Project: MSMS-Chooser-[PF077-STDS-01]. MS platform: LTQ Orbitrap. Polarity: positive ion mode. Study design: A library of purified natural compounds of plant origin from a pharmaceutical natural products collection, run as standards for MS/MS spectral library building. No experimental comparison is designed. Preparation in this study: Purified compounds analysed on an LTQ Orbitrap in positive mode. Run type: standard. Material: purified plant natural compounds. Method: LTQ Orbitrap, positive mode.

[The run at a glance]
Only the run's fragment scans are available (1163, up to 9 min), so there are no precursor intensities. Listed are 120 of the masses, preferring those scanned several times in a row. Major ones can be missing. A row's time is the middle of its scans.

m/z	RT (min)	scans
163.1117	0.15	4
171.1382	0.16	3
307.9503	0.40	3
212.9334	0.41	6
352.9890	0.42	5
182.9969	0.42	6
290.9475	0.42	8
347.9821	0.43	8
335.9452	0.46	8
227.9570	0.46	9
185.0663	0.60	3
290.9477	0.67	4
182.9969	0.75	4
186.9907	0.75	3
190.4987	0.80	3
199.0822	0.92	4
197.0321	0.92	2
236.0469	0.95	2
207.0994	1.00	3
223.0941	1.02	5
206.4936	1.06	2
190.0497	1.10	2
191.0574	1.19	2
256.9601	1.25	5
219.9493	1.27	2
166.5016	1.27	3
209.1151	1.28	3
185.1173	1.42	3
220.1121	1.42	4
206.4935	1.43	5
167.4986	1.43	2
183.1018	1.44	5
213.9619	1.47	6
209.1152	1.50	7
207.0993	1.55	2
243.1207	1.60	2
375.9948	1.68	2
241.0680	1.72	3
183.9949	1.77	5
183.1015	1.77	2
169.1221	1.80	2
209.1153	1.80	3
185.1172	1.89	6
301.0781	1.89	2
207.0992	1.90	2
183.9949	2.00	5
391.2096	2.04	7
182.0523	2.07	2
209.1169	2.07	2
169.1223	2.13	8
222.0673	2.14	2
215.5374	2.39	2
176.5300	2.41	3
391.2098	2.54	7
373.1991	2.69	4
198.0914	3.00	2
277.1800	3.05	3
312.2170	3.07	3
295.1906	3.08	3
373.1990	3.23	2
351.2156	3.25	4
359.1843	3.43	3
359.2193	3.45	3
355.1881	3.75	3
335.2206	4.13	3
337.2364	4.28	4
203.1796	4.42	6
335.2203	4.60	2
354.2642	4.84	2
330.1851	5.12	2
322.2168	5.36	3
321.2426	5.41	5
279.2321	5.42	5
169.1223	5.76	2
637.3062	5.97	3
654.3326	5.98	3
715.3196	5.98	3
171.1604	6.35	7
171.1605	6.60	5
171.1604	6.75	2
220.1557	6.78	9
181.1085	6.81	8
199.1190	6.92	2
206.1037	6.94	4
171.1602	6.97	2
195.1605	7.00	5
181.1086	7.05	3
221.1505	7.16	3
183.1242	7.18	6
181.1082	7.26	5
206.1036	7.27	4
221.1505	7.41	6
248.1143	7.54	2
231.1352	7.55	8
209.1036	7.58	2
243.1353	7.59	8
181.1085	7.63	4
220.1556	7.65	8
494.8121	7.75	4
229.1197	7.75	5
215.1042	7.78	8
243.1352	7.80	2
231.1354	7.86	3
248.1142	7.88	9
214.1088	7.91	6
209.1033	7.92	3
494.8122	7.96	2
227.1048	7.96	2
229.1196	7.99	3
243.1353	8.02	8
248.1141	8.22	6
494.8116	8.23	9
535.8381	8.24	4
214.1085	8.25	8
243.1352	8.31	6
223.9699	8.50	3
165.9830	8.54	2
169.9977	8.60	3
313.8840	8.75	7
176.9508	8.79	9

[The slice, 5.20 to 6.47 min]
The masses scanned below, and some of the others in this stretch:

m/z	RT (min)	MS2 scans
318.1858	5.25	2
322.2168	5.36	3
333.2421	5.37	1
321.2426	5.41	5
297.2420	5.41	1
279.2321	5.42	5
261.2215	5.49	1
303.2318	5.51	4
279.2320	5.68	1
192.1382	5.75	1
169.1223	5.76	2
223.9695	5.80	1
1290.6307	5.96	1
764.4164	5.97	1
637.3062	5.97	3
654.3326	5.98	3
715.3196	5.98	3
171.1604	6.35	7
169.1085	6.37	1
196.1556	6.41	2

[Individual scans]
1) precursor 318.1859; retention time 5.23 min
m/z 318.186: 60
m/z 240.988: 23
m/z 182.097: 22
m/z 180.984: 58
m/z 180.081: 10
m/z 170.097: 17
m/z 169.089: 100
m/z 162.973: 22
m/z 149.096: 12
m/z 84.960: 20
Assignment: By mass alone: 170.097 C12H12N+.

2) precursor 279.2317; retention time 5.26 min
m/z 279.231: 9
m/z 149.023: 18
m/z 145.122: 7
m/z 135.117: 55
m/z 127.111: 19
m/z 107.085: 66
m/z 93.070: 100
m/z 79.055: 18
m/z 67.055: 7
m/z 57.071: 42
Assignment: Ion formula probably C18H31O2+. Estimated probability 0.82.
Annotated peaks:
57.071: C4H9+
67.055: C5H7+
79.055: C6H7+
93.070: C7H9+
107.085: C8H11+
127.111: C8H15O+
135.117: C10H15+
145.122: C8H17O2+
279.231: precursor

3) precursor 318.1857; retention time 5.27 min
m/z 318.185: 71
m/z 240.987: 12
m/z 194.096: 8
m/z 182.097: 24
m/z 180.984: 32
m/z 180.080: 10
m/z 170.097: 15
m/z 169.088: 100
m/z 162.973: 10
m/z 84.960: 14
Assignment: By mass alone: 170.097 C12H12N+.

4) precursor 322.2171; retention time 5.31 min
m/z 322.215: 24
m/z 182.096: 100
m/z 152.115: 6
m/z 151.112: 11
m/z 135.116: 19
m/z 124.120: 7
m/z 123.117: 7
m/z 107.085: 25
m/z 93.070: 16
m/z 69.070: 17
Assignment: Likely formula C22H27NO ([M+H]+, ion C22H28NO+). Estimated probability 0.71.
Annotated peaks:
69.070: C5H9+
93.070: C7H9+
107.085: C8H11+
123.117: C9H15+
135.116: C10H15+
151.112: C10H15O+
182.096: C13H12N+
322.215: precursor

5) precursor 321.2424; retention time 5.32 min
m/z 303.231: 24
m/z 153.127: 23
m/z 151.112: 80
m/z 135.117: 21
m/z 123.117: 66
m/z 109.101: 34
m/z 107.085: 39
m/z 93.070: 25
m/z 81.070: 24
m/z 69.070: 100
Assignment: Composition C20H33O3+; not identified further. Estimated probability 1.00.
Annotated peaks:
69.070: C5H9+
81.070: C6H9+
93.070: C7H9+
107.085: C8H11+
109.101: C8H13+
123.117: C9H15+
135.117: C10H15+
151.112: C10H15O+
153.127: C10H17O+
303.231: C20H31O2+ (H2O lost)

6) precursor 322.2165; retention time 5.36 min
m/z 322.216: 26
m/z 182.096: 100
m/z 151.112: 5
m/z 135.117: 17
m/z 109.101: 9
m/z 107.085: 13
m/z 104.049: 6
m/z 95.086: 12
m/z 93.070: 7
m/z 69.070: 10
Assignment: Likely formula C22H27NO ([M+H]+, ion C22H28NO+). Estimated probability 0.72.
Annotated peaks:
69.070: C5H9+
93.070: C7H9+
95.086: C7H11+
104.049: C7H6N+
107.085: C8H11+
109.101: C8H13+
135.117: C10H15+
151.112: C10H15O+
182.096: C13H12N+
322.216: precursor

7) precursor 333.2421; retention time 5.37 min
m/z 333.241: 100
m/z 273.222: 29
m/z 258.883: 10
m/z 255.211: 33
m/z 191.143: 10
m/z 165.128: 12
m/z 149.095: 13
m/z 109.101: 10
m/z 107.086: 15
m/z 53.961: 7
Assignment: Likely formula C21H32O3 ([M+H]+, ion C21H33O3+). Estimated probability 0.77. Class: Prenol lipids.
Annotated peaks:
107.086: C8H11+
109.101: C8H13+
149.095: C10H13O+
165.128: C11H17O+
191.143: C13H19O+
255.211: C19H27+ (C2H6O3 lost)
273.222: C19H29O+ (C2H4O2 lost)
333.241: precursor
Structure candidates for C21H32O3 [M+H]+, most likely first:
COC(=O)C1(C)CCCC2(C)C3CCC4CC3(CCC12)CC41CO1 0.29
CC12CCC3C(CCC4C(C)(C(=O)CO)CCCC34C)(CC1=O)C2 0.10
Isosteviol, methyl ester, COC(=O)C1(C)CCCC2(C)C3CCC4(C)CC3(CCC12)CC4=O 0.06
COC(=O)C1(C)CCCC2(C)C3CCC(C(C)C)C(=O)C3=CCC12 0.05
not listed 0.50

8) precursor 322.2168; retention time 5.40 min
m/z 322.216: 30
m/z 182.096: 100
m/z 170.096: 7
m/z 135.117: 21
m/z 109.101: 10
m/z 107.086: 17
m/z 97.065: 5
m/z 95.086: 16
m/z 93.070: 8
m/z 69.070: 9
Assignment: Likely formula C22H27NO ([M+H]+, ion C22H28NO+). Estimated probability 0.72.
Annotated peaks:
69.070: C5H9+
93.070: C7H9+
95.086: C7H11+
97.065: C6H9O+
107.086: C8H11+
109.101: C8H13+
135.117: C10H15+
170.096: C12H12N+
182.096: C13H12N+
322.216: precursor

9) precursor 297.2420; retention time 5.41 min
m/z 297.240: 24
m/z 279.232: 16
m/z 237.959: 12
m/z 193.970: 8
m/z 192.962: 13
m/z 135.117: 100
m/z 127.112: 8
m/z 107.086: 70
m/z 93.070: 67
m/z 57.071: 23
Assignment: Ion formula probably C18H33O3+. Estimated probability 0.78.
Annotated peaks:
57.071: C4H9+
93.070: C7H9+
107.086: C8H11+
127.112: C8H15O+
135.117: C10H15+
279.232: C18H31O2+ (H2O lost)
297.240: precursor

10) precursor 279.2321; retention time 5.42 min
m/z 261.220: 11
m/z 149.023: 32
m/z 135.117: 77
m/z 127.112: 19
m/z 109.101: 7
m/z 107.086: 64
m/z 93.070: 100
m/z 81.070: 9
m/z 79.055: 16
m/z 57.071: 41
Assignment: Composition C18H31O2+; not identified further. Estimated probability 0.98.
Annotated peaks:
57.071: C4H9+
79.055: C6H7+
81.070: C6H9+
93.070: C7H9+
107.086: C8H11+
109.101: C8H13+
127.112: C8H15O+
135.117: C10H15+
261.220: C18H29O+ (H2O lost)

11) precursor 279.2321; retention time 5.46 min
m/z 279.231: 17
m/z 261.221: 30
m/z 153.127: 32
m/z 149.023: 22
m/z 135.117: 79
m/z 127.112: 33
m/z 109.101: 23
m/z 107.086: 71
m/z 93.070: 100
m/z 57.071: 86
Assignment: Composition C18H31O2+; not identified further. Estimated probability 0.99.
Annotated peaks:
57.071: C4H9+
93.070: C7H9+
107.086: C8H11+
109.101: C8H13+
127.112: C8H15O+
135.117: C10H15+
153.127: C10H17O+
261.221: C18H29O+ (H2O lost)
279.231: precursor

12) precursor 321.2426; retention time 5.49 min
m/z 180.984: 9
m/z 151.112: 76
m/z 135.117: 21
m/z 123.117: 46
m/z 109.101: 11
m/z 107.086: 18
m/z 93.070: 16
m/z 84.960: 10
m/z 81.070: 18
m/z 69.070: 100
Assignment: Composition C20H33O3+; not identified further. Estimated probability 0.99.
Annotated peaks:
69.070: C5H9+
81.070: C6H9+
93.070: C7H9+
107.086: C8H11+
109.101: C8H13+
123.117: C9H15+
135.117: C10H15+
151.112: C10H15O+

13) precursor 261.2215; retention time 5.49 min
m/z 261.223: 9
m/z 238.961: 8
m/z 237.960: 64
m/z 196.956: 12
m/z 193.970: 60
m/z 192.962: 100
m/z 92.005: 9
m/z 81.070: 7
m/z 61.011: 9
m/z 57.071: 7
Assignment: Composition C18H29O+; not identified further. This ion alone may not settle the call. Some main peaks are unassigned, so the spectrum may be mixed.

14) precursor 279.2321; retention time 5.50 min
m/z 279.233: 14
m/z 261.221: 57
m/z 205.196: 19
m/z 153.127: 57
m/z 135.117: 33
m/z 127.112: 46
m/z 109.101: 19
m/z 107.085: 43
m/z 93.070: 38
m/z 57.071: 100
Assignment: Composition C18H31O2+; not identified further. Estimated probability 1.00.
Annotated peaks:
57.071: C4H9+
93.070: C7H9+
107.085: C8H11+
109.101: C8H13+
127.112: C8H15O+
135.117: C10H15+
153.127: C10H17O+
205.196: C15H25+ (C3H6O2 lost)
261.221: C18H29O+ (H2O lost)
279.233: precursor

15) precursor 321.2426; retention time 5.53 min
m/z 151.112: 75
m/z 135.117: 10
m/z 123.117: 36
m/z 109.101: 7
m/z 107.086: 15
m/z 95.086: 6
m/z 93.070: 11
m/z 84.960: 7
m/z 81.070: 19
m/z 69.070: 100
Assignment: Composition C20H33O3+; not identified further. Estimated probability 0.99.
Annotated peaks:
69.070: C5H9+
81.070: C6H9+
93.070: C7H9+
95.086: C7H11+
107.086: C8H11+
109.101: C8H13+
123.117: C9H15+
135.117: C10H15+
151.112: C10H15O+

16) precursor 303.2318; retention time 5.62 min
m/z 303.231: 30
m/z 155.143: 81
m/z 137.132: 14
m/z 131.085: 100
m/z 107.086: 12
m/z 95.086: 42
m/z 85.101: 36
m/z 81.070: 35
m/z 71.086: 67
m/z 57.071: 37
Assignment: Composition C20H31O2+; not identified further. Estimated probability 0.99.
Annotated peaks:
57.071: C4H9+
71.086: C5H11+
81.070: C6H9+
85.101: C6H13+
95.086: C7H11+
107.086: C8H11+
131.085: C10H11+
137.132: C10H17+
155.143: C10H19O+
303.231: precursor

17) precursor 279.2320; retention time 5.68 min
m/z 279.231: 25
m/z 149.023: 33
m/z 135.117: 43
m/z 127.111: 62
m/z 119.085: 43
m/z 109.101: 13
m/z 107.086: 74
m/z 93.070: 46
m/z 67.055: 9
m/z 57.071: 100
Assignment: Composition C18H31O2+; not identified further. Estimated probability 0.96.
Annotated peaks:
57.071: C4H9+
67.055: C5H7+
93.070: C7H9+
107.086: C8H11+
109.101: C8H13+
119.085: C9H11+
127.111: C8H15O+
135.117: C10H15+
279.231: precursor

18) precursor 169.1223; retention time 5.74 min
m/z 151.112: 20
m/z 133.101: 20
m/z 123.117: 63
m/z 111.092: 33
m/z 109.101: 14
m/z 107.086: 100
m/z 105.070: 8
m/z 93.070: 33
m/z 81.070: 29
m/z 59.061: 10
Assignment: Likely formula C10H16O2 ([M+H]+, ion C10H17O2+). Estimated probability 0.82.
Annotated peaks:
81.070: C6H9+ (C4H8O2 lost)
93.070: C7H9+ (C3H8O2 lost)
105.070: C8H9+
107.086: C8H11+ (C2H6O2 lost)
109.101: C8H13+ (C2H4O2 lost)
123.117: C9H15+ (CH2O2 lost)
133.101: C10H13+ (2 H2O lost)
151.112: C10H15O+ (H2O lost)

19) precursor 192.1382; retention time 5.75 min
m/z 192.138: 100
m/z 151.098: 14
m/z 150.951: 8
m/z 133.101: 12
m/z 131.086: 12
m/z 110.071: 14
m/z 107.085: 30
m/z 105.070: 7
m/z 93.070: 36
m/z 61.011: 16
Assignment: Likely formula C12H17NO ([M+H]+, ion C12H18NO+). Estimated probability 0.72.
Annotated peaks:
93.070: C7H9+ (C5H9NO lost)
105.070: C8H9+ (C4H9NO lost)
107.085: C8H11+ (C4H7NO lost)
131.086: C10H11+ (C2H7NO lost)
133.101: C10H13+ (C2H5NO lost)
192.138: precursor
Structure candidates for C12H17NO [M+H]+, most likely first:
4-azatetracyclo[6.3.1.16,10.01,5]tridecan-3-one, O=C1CC23CC4CC(CC(C4)C2N1)C3 0.18
N-(7-methylidene-3-bicyclo[3.3.1]non-2-enyl)acetamide, C=C1CC2C=C(NC(C)=O)CC(C1)C2 0.05
not listed 0.77

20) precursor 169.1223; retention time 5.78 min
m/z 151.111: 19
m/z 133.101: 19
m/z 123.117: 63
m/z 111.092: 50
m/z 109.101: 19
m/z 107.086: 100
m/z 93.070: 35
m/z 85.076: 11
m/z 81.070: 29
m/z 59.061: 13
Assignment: Likely formula C10H16O2 ([M+H]+, ion C10H17O2+). Estimated probability 0.91.
Annotated peaks:
81.070: C6H9+ (C4H8O2 lost)
93.070: C7H9+ (C3H8O2 lost)
107.086: C8H11+ (C2H6O2 lost)
109.101: C8H13+ (C2H4O2 lost)
123.117: C9H15+ (CH2O2 lost)
133.101: C10H13+ (2 H2O lost)
151.111: C10H15O+ (H2O lost)

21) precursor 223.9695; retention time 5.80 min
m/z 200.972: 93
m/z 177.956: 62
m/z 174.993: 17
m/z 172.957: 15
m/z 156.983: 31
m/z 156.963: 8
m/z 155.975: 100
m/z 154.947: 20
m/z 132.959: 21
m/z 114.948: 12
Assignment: Likely inorganic or metal-containing ion. Estimated probability 0.80.

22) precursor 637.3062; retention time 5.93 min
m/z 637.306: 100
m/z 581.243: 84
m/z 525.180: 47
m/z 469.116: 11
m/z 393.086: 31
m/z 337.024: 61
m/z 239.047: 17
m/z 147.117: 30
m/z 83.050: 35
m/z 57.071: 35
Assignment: Ion formula probably C33H51O8P2+. Estimated probability 0.66.
Annotated peaks:
57.071: C4H9+
83.050: C5H7O+
147.117: C11H15+
239.047: C11H12O4P+
393.086: C15H23O8P2+
469.116: C21H27O8P2+
525.180: C25H35O8P2+
581.243: C29H43O8P2+ (C4H8 lost)
637.306: precursor

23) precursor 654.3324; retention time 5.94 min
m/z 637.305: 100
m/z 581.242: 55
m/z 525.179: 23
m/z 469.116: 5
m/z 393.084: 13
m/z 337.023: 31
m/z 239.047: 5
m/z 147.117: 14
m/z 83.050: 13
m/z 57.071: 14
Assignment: [M+NH4]+ of C33H50O8P2; best candidate, uncertain: CC(C)(C)c1ccc(OP2(=O)OCC3(CO2)COP(=O)(Oc2ccc(C(C)(C)C)cc2C(C)(C)C)OC3)c(C(C)(C)C)c1. Estimated probability 0.51.
Annotated peaks:
57.071: C4H9+
83.050: C5H7O+
147.117: C11H15+
239.047: C11H12O4P+
393.084: C15H23O8P2+
469.116: C21H27O8P2+
525.179: C25H35O8P2+
581.242: C29H43O8P2+ (C4H11N lost)
637.305: C33H51O8P2+ (NH3 lost)
Structure candidates for C33H50O8P2 [M+NH4]+, most likely first:
CC(C)(C)c1ccc(OP2(=O)OCC3(CO2)COP(=O)(Oc2ccc(C(C)(C)C)cc2C(C)(C)C)OC3)c(C(C)(C)C)c1 0.51
not listed 0.49

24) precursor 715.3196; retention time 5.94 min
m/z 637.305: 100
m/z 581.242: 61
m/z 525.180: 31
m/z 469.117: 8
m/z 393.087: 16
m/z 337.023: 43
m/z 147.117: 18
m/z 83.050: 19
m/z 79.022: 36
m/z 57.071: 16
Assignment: By mass alone: 147.117 C11H15+, 57.071 C4H9+.

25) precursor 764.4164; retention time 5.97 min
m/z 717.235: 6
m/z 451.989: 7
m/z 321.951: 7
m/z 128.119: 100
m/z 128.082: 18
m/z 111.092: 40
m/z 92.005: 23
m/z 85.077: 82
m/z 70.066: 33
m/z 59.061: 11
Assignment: By mass alone: 111.092 C6H11N2+, 85.077 C4H9N2+, 70.066 C4H8N+, 59.061 C2H7N2+.

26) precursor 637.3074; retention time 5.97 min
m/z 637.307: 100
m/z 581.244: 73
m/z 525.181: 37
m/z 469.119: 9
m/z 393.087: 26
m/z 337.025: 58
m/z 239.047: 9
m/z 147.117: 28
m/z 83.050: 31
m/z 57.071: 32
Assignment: Elutes with scan 23, and together they fit one molecule, C33H50O8P2, as [M+NH4]+ there and [M+H]+ here. That would make the ion C33H51O8P2+.
Annotated peaks:
57.071: C4H9+
83.050: C5H7O+
147.117: C11H15+
393.087: C15H23O8P2+
469.119: C21H27O8P2+
525.181: C25H35O8P2+
581.244: C29H43O8P2+ (C4H8 lost)
637.307: precursor

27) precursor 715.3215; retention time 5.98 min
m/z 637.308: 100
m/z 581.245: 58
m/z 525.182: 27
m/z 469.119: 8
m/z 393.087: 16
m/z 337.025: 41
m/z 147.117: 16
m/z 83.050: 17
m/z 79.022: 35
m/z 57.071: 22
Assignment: By mass alone: 147.117 C11H15+, 57.071 C4H9+.

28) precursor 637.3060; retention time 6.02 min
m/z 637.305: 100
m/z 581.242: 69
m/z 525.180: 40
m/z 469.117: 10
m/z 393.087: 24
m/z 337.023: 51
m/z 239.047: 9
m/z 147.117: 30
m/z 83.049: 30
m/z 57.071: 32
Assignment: Appears at about the same time as scan 23, and the two masses fit one molecule, C33H50O8P2, as [M+NH4]+ there and [M+H]+ here. That would make the ion C33H51O8P2+.
Annotated peaks:
57.071: C4H9+
83.049: C5H7O+
147.117: C11H15+
393.087: C15H23O8P2+
469.117: C21H27O8P2+
525.180: C25H35O8P2+
581.242: C29H43O8P2+ (C4H8 lost)
637.305: precursor

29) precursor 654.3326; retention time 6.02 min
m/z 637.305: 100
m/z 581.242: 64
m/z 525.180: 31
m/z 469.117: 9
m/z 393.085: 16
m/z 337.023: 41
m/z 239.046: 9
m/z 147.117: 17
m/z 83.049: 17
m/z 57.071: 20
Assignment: [M+NH4]+ of C33H50O8P2; best candidate, uncertain: CC(C)(C)c1ccc(OP2(=O)OCC3(CO2)COP(=O)(Oc2ccc(C(C)(C)C)cc2C(C)(C)C)OC3)c(C(C)(C)C)c1. Estimated probability 0.51.
Annotated peaks:
57.071: C4H9+
83.049: C5H7O+
147.117: C11H15+
393.085: C15H23O8P2+
469.117: C21H27O8P2+
525.180: C25H35O8P2+
581.242: C29H43O8P2+ (C4H11N lost)
637.305: C33H51O8P2+ (NH3 lost)
Structure candidates for C33H50O8P2 [M+NH4]+, most likely first:
CC(C)(C)c1ccc(OP2(=O)OCC3(CO2)COP(=O)(Oc2ccc(C(C)(C)C)cc2C(C)(C)C)OC3)c(C(C)(C)C)c1 0.51
not listed 0.49

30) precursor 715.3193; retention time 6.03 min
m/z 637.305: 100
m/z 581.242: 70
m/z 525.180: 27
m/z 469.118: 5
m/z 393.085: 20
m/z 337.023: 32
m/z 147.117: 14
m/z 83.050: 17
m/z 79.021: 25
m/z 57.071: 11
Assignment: By mass alone: 147.117 C11H15+, 57.071 C4H9+.

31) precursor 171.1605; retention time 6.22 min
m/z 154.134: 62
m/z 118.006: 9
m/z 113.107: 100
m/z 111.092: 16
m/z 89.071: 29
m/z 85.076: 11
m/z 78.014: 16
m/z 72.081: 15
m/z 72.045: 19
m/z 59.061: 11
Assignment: Likely formula C8H18N4 ([M+H]+, ion C8H19N4+). Estimated probability 0.89.
Annotated peaks:
59.061: C2H7N2+
72.081: C4H10N+ (C4H9N3 lost)
85.076: C4H9N2+ (C4H10N2 lost)
111.092: C6H11N2+ (C2H8N2 lost)
113.107: C6H13N2+ (C2H6N2 lost)
154.134: C8H16N3+ (NH3 lost)

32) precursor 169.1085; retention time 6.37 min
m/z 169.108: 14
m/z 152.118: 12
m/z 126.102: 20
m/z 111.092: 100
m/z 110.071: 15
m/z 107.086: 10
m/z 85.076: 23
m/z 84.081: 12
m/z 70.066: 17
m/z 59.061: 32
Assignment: Composition C7H13N4O+; not identified further. Estimated probability 0.98.
Annotated peaks:
59.061: C2H7N2+
70.066: C4H8N+ (C3H5N3O lost)
84.081: C5H10N+ (C2H3N3O lost)
85.076: C4H9N2+ (C3H4N2O lost)
110.071: C5H8N3+ (C2H5NO lost)
111.092: C6H11N2+ (CH2N2O lost)
126.102: C6H12N3+ (HNCO lost)
169.108: precursor

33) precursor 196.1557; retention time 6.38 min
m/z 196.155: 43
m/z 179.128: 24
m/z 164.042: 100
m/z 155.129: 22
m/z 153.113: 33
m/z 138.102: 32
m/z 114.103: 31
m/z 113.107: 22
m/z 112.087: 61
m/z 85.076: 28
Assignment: Likely formula C9H17N5 ([M+H]+, ion C9H18N5+). Estimated probability 0.95.
Annotated peaks:
85.076: C4H9N2+
112.087: C5H10N3+ (C4H8N2 lost)
113.107: C6H13N2+ (C3H5N3 lost)
114.103: C5H12N3+ (C4H6N2 lost)
138.102: C7H12N3+ (C2H6N2 lost)
153.113: C7H13N4+ (C2H5N lost)
155.129: C7H15N4+ (C2H3N lost)
179.128: C9H15N4+ (NH3 lost)
196.155: precursor

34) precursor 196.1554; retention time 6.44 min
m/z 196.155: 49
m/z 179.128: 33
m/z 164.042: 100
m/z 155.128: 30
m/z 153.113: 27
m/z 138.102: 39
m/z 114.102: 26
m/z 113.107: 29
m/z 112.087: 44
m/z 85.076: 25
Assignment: Composition C9H18N5+; not identified further. Estimated probability 0.99.
Annotated peaks:
85.076: C4H9N2+
112.087: C5H10N3+ (C4H8N2 lost)
113.107: C6H13N2+ (C3H5N3 lost)
114.102: C5H12N3+ (C4H6N2 lost)
138.102: C7H12N3+ (C2H6N2 lost)
153.113: C7H13N4+ (C2H5N lost)
155.128: C7H15N4+ (C2H3N lost)
179.128: C9H15N4+ (NH3 lost)
196.155: precursor

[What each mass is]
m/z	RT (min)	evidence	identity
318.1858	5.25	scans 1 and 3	not assigned
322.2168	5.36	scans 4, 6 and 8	probably C22H27NO [M+H]+
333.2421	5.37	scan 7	probably C21H32O3 [M+H]+
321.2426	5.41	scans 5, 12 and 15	C20H33O3+
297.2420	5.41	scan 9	tentatively C18H33O3+
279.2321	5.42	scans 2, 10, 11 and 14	tentatively C18H31O2+
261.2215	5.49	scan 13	probably C18H29O+ (the spectrum may be mixed)
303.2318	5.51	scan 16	C20H31O2+
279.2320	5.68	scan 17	C18H31O2+
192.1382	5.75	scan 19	probably C12H17NO [M+H]+
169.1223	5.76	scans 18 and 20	probably C10H16O2 [M+H]+
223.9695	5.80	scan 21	probably an inorganic or metal-containing ion
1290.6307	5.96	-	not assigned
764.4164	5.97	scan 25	not assigned
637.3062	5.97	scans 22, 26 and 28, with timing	probably [M+H]+ of the molecule that gives 654.3326 (C33H50O8P2), usually a lab contaminant
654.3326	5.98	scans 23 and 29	tentatively CC(C)(C)c1ccc(OP2(=O)OCC3(CO2)COP(=O)(Oc2ccc(C(C)(C)C)cc2C(C)(C)C)OC3)c(C(C)(C)C)c1, C33H50O8P2 [M+NH4]+, usually a lab contaminant
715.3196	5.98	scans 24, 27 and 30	not assigned
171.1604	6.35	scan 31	probably C8H18N4 [M+H]+
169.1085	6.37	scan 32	C7H13N4O+
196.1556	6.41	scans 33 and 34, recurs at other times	probably C9H17N5 [M+H]+ (perhaps background, or a peak's tail)

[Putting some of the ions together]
- At 5.98 min, 2 masses probably come from one molecule, tentatively CC(C)(C)c1ccc(OP2(=O)OCC3(CO2)COP(=O)(Oc2ccc(C(C)(C)C)cc2C(C)(C)C)OC3)c(C(C)(C)C)c1 (C33H50O8P2), usually a lab contaminant: 654.3326 [M+NH4]+ and 637.3062 [M+H]+.